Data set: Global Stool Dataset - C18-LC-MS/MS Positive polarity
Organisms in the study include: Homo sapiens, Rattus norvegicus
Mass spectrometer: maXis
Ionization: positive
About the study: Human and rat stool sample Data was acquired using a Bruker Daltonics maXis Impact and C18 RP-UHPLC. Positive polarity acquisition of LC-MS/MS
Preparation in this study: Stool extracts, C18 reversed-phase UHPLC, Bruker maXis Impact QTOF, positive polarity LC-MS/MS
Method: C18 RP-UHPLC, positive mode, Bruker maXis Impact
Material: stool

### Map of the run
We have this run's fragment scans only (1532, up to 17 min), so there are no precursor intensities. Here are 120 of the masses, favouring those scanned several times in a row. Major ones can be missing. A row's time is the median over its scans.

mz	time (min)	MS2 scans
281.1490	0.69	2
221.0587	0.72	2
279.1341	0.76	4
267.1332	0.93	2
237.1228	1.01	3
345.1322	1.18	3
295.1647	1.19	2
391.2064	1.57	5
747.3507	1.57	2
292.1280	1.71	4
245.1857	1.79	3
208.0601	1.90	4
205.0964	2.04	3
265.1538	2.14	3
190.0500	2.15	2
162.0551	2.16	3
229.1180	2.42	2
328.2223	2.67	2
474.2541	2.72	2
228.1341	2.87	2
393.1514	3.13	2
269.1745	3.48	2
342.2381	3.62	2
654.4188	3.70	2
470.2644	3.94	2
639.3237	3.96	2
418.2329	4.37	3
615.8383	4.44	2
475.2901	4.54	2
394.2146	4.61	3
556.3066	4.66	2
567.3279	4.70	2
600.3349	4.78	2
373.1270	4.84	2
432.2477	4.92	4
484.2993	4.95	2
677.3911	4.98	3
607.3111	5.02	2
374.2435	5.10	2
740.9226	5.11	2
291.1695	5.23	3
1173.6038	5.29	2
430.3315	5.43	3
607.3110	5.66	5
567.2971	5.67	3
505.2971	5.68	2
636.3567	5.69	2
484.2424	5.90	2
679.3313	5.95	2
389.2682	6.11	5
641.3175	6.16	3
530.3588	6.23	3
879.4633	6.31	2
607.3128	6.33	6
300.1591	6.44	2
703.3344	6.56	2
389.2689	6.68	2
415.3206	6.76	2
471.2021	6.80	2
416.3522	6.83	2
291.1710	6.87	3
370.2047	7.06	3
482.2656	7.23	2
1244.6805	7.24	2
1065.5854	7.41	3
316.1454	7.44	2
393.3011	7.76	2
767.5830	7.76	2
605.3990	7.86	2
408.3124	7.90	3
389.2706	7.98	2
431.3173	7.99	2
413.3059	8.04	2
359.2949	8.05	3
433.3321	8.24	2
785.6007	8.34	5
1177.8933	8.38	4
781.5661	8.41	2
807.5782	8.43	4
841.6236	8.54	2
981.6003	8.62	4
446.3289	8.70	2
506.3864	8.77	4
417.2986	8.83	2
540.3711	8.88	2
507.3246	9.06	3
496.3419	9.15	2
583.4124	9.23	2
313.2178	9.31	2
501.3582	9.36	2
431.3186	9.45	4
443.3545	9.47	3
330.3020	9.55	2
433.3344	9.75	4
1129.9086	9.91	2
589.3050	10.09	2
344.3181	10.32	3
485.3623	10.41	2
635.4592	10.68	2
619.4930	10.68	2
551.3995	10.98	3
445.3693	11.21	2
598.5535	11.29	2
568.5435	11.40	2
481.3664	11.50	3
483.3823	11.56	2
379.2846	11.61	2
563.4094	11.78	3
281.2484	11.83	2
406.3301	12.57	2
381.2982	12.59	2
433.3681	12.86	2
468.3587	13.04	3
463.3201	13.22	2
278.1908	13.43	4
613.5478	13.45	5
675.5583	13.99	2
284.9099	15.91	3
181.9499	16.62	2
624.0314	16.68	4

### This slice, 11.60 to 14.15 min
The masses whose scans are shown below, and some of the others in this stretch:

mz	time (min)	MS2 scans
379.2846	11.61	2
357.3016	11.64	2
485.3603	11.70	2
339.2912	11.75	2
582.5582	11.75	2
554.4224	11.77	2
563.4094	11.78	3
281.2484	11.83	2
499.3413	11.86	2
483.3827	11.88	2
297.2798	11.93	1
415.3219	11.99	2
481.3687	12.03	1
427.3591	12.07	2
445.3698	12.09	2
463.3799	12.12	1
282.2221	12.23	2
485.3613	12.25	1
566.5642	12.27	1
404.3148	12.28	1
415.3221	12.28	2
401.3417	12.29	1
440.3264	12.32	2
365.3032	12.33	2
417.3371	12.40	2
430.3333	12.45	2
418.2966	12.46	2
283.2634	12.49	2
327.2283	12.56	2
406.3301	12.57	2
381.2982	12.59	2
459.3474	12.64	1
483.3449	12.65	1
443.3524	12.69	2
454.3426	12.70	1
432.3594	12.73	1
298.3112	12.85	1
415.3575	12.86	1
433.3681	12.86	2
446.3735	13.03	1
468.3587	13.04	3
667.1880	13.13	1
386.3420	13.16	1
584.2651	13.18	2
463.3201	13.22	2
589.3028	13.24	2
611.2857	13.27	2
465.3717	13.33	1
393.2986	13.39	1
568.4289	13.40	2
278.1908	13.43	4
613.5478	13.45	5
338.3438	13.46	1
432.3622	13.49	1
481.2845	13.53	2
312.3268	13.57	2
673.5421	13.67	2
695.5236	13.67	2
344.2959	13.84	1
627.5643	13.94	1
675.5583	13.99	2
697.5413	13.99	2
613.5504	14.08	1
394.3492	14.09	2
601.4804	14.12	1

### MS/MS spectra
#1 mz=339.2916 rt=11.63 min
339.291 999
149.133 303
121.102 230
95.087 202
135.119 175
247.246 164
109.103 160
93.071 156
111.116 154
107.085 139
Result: Ion formula C21H39O3+; adduct and structure open.
Peak assignments:
- 93.071: C7H9+
- 95.087: C7H11+
- 107.085: C8H11+
- 109.103: C8H13+
- 111.116: C8H15+
- 121.102: C9H13+
- 149.133: C11H17+
- 339.291: precursor

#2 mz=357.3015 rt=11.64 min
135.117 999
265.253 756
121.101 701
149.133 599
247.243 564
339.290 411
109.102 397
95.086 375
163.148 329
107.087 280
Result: C21H40O4, [M+H]+: MG 18:1 or an isomer (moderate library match). Belongs to monoacylglycerol.
Peak assignments:
- 95.086: C7H11+
- 107.087: C8H11+
- 109.102: C8H13+
- 121.101: C9H13+
- 135.117: C10H15+
- 149.133: C11H17+
- 163.148: C12H19+
- 247.243: C18H31+
- 265.253: C18H33O+ (C3H8O3 lost)
- 339.290: C21H39O3+ (H2O lost)

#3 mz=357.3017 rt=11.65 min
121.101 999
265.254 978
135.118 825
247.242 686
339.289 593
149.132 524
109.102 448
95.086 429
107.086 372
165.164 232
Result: [M+H]+ of C21H40O4. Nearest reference: MG 18:1; the fit is partial. Belongs to monoacylglycerol.
Peak assignments:
- 95.086: C7H11+
- 107.086: C8H11+
- 109.102: C8H13+
- 121.101: C9H13+
- 135.118: C10H15+
- 149.132: C11H17+
- 165.164: C12H21+
- 247.242: C18H31+
- 265.254: C18H33O+ (C3H8O3 lost)
- 339.289: C21H39O3+ (H2O lost)

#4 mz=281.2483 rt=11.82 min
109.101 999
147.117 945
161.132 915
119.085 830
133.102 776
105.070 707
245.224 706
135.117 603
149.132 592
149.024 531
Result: C18H32O2, [M+H]+: FA 18:2 or an isomer (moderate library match). Belongs to fatty acid.
Peak assignments:
- 105.070: C8H9+
- 109.101: C8H13+
- 119.085: C9H11+
- 133.102: C10H13+
- 135.117: C10H15+
- 147.117: C11H15+
- 149.132: C11H17+
- 245.224: C18H29+ (2 H2O lost)

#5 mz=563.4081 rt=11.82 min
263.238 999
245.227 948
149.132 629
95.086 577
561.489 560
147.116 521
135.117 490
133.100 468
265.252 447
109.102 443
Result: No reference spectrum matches. Candidate ion formulas, none certain: C32H55N2O6+, score 0.25; C37H55O4+, score 0.14.

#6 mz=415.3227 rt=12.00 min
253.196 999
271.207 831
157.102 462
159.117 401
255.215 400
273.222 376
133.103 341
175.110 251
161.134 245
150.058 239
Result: Ion formula C27H43O3+; adduct and structure open.
Peak assignments:
- 133.103: C10H13+
- 157.102: C12H13+
- 159.117: C12H15+
- 161.134: C12H17+
- 175.110: C12H15O+
- 253.196: C19H25+
- 271.207: C19H27O+
- 273.222: C19H29O+
Structure candidates for C27H42O3 [M+H]+, most likely first:
- 3beta-HYDROXYISOALLOSPIROST-9(11)-ENE, CC1CCC2(OC1)OC1CC3C4CCC5CC(O)CCC5(C)C4=CCC3(C)C1C2C (0.05)
- diosgenin, CC1CCC2(OC1)OC1CC3C4CC=C5CC(O)CCC5(C)C4CCC3(C)C1C2C (0.05)
- Pseudodiosgenin, CC1=C(CCC(C)CO)OC2CC3C4CC=C5CC(O)CCC5(C)C4CCC3(C)C12 (0.03)
- something else (0.87)

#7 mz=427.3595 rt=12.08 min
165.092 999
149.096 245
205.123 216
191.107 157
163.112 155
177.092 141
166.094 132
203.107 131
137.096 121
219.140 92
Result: Ion formula C29H47O2+; adduct and structure open. Likely class: Prenol lipids.
Peak assignments:
- 137.096: C9H13O+
- 149.096: C10H13O+
- 163.112: C11H15O+
- 165.092: C10H13O2+
- 177.092: C11H13O2+
- 191.107: C12H15O2+
- 203.107: C13H15O2+
- 205.123: C13H17O2+
- 219.140: C14H19O2+
Structure candidates for C29H46O2 [M+H]+, most likely first:
- CC(C)=CCCC(C)=CCCC(C)CCCC1(C)CCc2c(C)c(O)c(C)c(C)c2O1 (0.48)
- something else (0.52)

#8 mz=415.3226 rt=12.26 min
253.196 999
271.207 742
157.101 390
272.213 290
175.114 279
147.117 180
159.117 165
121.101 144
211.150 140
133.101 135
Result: Tentative: diosgenin (C27H42O3, [M+H]+), C12(C)CCC3C(CC=C4CC(O)CCC43C)C1CC1OC3(CCC(C)CO3)C(C)C12, or a close isomer. Class: Lipids and lipid-like molecules / Prenol lipids.
Peak assignments:
- 121.101: C9H13+
- 133.101: C10H13+
- 147.117: C11H15+
- 157.101: C12H13+
- 159.117: C12H15+
- 175.114: C12H15O+
- 211.150: C16H19+
- 253.196: C19H25+
- 271.207: C19H27O+

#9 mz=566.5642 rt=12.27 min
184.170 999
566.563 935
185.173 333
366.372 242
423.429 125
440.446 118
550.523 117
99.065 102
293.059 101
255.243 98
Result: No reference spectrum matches. No formula scored well. Small ions: 99.065 C3H7N4+.

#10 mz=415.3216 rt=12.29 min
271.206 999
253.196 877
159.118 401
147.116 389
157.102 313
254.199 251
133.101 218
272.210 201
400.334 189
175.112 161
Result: Tentative: diosgenin (C27H42O3, [M+H]+), CC1CCC2(OC1)OC1CC3C4CC=C5CC(O)CCC5(C)C4CCC3(C)C1C2C, or a close isomer. Compound class: Lipids and lipid-like molecules / Prenol lipids.
Peak assignments:
- 133.101: C10H13+
- 147.116: C11H15+
- 157.102: C12H13+
- 159.118: C12H15+
- 175.112: C12H15O+
- 253.196: C19H25+
- 271.206: C19H27O+

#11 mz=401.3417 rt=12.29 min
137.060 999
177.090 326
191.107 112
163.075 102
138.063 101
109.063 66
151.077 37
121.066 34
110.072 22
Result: Ion formula C27H45O2+; adduct and structure open. Likely class: Prenol lipids.
Peak assignments:
- 109.063: C7H9O+
- 137.060: C8H9O2+
- 163.075: C10H11O2+
- 177.090: C11H13O2+
- 191.107: C12H15O2+

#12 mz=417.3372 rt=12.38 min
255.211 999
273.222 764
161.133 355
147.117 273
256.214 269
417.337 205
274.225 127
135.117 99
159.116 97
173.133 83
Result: C27H44O3, [M+H]+: Tigogenin or an isomer (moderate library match). CC1CCC2(OC1)OC1CC3C4CCC5CC(O)CCC5(C)C4CCC3(C)C1C2C. Class: Lipids and lipid-like molecules > Prenol lipids.
Peak assignments:
- 135.117: C10H15+
- 147.117: C11H15+
- 159.116: C12H15+
- 161.133: C12H17+
- 173.133: C13H17+
- 255.211: C19H27+
- 273.222: C19H29O+
- 417.337: precursor

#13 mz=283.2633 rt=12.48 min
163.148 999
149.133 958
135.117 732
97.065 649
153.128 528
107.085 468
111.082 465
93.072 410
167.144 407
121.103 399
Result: Ion formula C18H35O2+; adduct and structure open.

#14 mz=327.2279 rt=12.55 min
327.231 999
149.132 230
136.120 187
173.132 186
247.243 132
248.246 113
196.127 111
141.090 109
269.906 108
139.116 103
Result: Best ion formula, uncertain: C20H32NaO2+. This scan alone may not settle the call.

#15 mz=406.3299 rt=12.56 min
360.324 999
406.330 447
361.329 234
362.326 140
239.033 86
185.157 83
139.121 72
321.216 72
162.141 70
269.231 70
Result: Best ion formula, uncertain: C25H44NO3+. This scan alone may not settle the call.
Peak assignments:
- 360.324: C24H42NO+ (CH2O2 lost)
- 406.330: precursor

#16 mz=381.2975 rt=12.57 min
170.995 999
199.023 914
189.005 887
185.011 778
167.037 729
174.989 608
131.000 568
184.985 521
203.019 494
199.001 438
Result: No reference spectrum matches. No formula scored well.

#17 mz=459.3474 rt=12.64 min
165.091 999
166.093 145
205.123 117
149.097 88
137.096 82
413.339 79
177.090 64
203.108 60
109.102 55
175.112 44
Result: C29H47O4+; most likely C29H46O4 as [M+H]+. No structure assigned. Likely class: Prenol lipids.
Peak assignments:
- 109.102: C8H13+
- 137.096: C9H13O+
- 149.097: C10H13O+
- 165.091: C10H13O2+
- 175.112: C12H15O+
- 177.090: C11H13O2+
- 203.108: C13H15O2+
- 205.123: C13H17O2+
- 413.339: C28H45O2+ (CH2O2 lost)
Structure candidates for C29H46O4 [M+H]+, most likely first:
- CC(=CCCC(C)CCCC(C)CCCC1(C)CCc2c(C)c(O)c(C)c(C)c2O1)C(=O)O (in silico) (0.13)
- Cc1c(C)c2c(c(C=O)c1O)CCC(C)(C(=O)CCC(C)CCCC(C)CCCC(C)C)O2 (0.10)
- something else (0.77)

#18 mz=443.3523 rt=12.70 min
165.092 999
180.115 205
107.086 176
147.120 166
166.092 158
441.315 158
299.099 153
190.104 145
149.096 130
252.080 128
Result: Best ion formula, uncertain: C29H47O3+. Some main peaks are unassigned, so the spectrum may be mixed.

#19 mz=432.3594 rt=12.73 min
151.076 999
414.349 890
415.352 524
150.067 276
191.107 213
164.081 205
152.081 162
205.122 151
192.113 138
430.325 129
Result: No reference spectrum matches. Candidate ion formulas, none certain: C26H46N3O2+, score 0.90. Top candidate: [M+H]+ of C26H45N3O2. Assuming C26H46N3O2+: assigned ions: 414.349 C26H44N3O+, 205.122 C13H17O2+, 192.113 C10H14N3O+, 191.107 C12H15O2+, 164.081 C8H10N3O+, 151.076 C9H11O2+. Neutral losses: H2O to 414.349.

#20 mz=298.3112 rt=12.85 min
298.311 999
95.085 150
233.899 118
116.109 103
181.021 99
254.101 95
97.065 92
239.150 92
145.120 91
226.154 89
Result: Best ion formula, uncertain: C19H40NO+.

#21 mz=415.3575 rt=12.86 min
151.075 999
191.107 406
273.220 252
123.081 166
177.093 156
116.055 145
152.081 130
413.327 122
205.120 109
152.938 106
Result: Best ion formula, uncertain: C28H47O2+.
Peak assignments:
- 123.081: C8H11O+
- 151.075: C9H11O2+
- 177.093: C11H13O2+
- 191.107: C12H15O2+
- 273.220: C19H29O+
Structure candidates for C28H46O2 [M+H]+, most likely first:
- dehydro-gamma-tocopherol, Cc1c(O)cc2c(c1C)OC(C)(CCCC(C)CCCC(C)CCCC(C)C)C=C2 (0.21)
- CC(C)=CCCC(C)CCCC(C)CCCC1(C)CCc2cc(O)c(C)c(C)c2O1 (0.04)
- CC(=CCCC1(C)CCc2cc(O)c(C)c(C)c2O1)CCCC(C)CCCC(C)C (0.04)
- CC(C)=CCCC(C)CCCC(C)CCCC1(C)CCc2c(C)c(O)cc(C)c2O1 (0.04)
- CC(=CCCC(C)CCCC1(C)CCc2c(C)c(O)cc(C)c2O1)CCCC(C)C (0.04)
- something else (0.63)

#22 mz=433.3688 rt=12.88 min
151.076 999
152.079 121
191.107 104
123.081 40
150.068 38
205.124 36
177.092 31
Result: C28H49O3+; most likely C28H48O3 as [M+H]+. No structure assigned. Likely class: Prenol lipids.
Peak assignments:
- 151.076: C9H11O2+
- 191.107: C12H15O2+

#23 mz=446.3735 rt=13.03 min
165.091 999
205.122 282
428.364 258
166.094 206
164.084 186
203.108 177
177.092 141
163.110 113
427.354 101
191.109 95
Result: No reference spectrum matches. Candidate ion formulas, none certain: C27H48N3O2+, score 0.56. Top candidate: [M+H]+ of C27H47N3O2. Assuming C27H48N3O2+: fragments: 428.364 C27H46N3O+, 205.122 C13H17O2+, 203.108 C13H15O2+, 191.109 C12H15O2+, 177.092 C11H13O2+, 165.091 C10H13O2+. Neutral losses: H2O to 428.364.

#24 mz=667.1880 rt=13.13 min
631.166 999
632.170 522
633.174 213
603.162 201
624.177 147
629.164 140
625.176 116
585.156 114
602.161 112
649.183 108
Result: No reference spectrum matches. Candidate ion formulas, none certain: C22H39N2O19S+, score 0.27. Neutral losses: 2 H2O to 631.166, C2H2O to 625.176, HNCO to 624.177.

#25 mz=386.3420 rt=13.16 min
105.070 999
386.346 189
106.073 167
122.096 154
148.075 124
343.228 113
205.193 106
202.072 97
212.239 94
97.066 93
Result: A weak lead: FA 18:1 amide of phenethylamine, C26H43NO, [M+H]+.
Peak assignments:
- 97.066: C6H9O+
- 105.070: C8H9+
- 122.096: C8H12N+
- 148.075: C9H10NO+
- 205.193: C15H25+
- 212.239: C14H30N+
- 386.346: precursor

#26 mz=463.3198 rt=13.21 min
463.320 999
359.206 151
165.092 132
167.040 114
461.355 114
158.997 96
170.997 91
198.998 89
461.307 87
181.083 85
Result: Best ion formula, uncertain: C29H44NaO3+. Another ion of the same compound would help confirm this.

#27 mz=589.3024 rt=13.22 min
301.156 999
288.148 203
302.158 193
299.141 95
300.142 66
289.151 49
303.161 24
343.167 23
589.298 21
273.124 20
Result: C33H41N4O6+; most likely C33H40N4O6 as [M+H]+. No structure assigned. Likely class: Tetrapyrroles and derivatives.
Peak assignments:
- 288.148: C19H18N3+
- 300.142: C14H22NO6+
- 589.298: precursor
Structure candidates for C33H40N4O6 [M+H]+, most likely first:
- CCC1=C(C)C(=Cc2[nH]c(Cc3[nH]c(C=C4NC(=O)C(CC)=C4C)c(C)c3CCC(=O)O)c(CCC(=O)O)c2C)NC1=O (0.25)
- CCC1=C(C)C(=Cc2[nH]c(Cc3[nH]c(C=C4NC(=O)C(C)=C4CC)c(C)c3CCC(=O)O)c(CCC(=O)O)c2C)NC1=O (0.20)
- CCC1=C(C)C(=O)N=C1Cc1[nH]c(Cc2[nH]c(CC3=NC(=O)C(C)=C3CC)c(C)c2CCC(=O)O)c(CCC(=O)O)c1C (0.06)
- CCC1=C(C)C(=O)NC1=Cc1[nH]c(Cc2[nH]c(CC3=NC(=O)C(C)=C3CC)c(CCC(=O)O)c2C)c(C)c1CCC(=O)O (0.04)
- something else (0.45)

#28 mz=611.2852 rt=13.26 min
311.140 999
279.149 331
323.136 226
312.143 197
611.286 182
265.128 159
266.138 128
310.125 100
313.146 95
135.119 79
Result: Appears at about the same time as scan 27, and the two masses fit one molecule, C33H40N4O6, as [M+H]+ there and [M+Na]+ here. The ion is then C33H40N4NaO6+.

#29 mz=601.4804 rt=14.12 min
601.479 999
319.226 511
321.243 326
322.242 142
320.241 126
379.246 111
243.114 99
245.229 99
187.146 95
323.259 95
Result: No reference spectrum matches. Candidate ion formulas, none certain: C33H65N2O7+, score 0.19.

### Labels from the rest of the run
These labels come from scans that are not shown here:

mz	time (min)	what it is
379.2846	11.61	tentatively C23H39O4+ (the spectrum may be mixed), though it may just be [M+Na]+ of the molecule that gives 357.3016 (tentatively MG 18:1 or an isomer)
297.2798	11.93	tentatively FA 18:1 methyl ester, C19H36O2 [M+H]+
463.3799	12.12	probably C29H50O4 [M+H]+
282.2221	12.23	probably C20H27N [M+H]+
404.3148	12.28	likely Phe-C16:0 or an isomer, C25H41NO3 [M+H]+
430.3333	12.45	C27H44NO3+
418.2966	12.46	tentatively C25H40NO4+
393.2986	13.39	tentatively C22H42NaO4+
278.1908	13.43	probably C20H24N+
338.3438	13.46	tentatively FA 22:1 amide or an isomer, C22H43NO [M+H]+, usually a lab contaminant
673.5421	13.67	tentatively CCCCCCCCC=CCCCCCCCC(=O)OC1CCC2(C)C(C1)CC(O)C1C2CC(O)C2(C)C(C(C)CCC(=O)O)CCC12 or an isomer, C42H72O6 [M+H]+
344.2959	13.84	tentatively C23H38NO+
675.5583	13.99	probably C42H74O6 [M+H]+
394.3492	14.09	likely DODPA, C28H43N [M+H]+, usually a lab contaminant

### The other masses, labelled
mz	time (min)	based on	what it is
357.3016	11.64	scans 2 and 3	tentatively MG 18:1 or an isomer, C21H40O4 [M+H]+
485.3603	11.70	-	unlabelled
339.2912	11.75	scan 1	C21H39O3+
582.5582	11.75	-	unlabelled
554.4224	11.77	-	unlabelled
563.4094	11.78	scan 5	unlabelled
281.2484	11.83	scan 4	tentatively FA 18:2 or an isomer, C18H32O2 [M+H]+
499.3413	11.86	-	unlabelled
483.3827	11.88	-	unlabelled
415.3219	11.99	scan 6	C27H43O3+
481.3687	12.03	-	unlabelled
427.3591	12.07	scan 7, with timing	probably [M+H-2H2O]+ of the molecule that gives 463.3799 (C29H50O4)
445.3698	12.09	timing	probably [M+H-H2O]+ of the molecule that gives 463.3799 (C29H50O4)
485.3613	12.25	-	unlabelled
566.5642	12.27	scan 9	unlabelled
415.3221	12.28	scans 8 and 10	tentatively diosgenin or an isomer, C27H42O3 [M+H]+
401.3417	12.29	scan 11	C27H45O2+
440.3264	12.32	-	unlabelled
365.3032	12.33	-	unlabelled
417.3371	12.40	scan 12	tentatively Tigogenin or an isomer, C27H44O3 [M+H]+
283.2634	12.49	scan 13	probably C18H35O2+
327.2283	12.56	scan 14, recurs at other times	tentatively C20H32NaO2+ (perhaps background, or a peak's tail)
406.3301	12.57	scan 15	tentatively C25H44NO3+
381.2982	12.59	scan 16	unlabelled
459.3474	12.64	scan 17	probably C29H46O4 [M+H]+
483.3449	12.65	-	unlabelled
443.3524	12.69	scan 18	tentatively C29H47O3+ (the spectrum may be mixed)
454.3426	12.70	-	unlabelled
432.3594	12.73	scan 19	unlabelled
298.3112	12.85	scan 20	tentatively C19H40NO+
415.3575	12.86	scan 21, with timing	probably [M+H-H2O]+ of the molecule that gives 433.3681 (C28H48O3)
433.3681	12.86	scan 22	probably C28H48O3 [M+H]+
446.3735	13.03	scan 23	unlabelled
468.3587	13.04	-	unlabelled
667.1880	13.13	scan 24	unlabelled
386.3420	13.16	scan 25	tentatively FA 18:1 amide of phenethylamine, C26H43NO [M+H]+
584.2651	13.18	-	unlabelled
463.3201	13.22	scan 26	tentatively C29H44NaO3+
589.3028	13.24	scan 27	probably C33H40N4O6 [M+H]+
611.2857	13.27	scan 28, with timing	probably [M+Na]+ of the molecule that gives 589.3028 (C33H40N4O6)
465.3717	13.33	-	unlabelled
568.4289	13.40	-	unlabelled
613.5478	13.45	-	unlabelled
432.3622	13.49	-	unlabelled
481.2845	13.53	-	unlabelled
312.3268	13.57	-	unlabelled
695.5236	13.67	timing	probably [M+Na]+ of the molecule that gives 673.5421 (C42H72O6)
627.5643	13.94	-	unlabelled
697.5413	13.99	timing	probably [M+Na]+ of the molecule that gives 675.5583 (C42H74O6)
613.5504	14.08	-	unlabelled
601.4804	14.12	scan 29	unlabelled

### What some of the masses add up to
- At 12.12 min, 3 masses probably come from one molecule, C29H50O4: 463.3799 [M+H]+, 445.3698 [M+H-H2O]+ and 427.3591 [M+H-2H2O]+.
- At 12.86 min, 2 masses probably come from one molecule, C28H48O3: 433.3681 [M+H]+ and 415.3575 [M+H-H2O]+.
- At 13.24 min, 2 masses probably come from one molecule, C33H40N4O6: 589.3028 [M+H]+ and 611.2857 [M+Na]+.
- At 13.67 min, 2 masses probably come from one molecule, tentatively CCCCCCCCC=CCCCCCCCC(=O)OC1CCC2(C)C(C1)CC(O)C1C2CC(O)C2(C)C(C(C)CCC(=O)O)CCC12 or an isomer (C42H72O6): 673.5421 [M+H]+ and 695.5236 [M+Na]+.
- At 13.99 min, 2 masses probably come from one molecule, C42H74O6: 675.5583 [M+H]+ and 697.5413 [M+Na]+.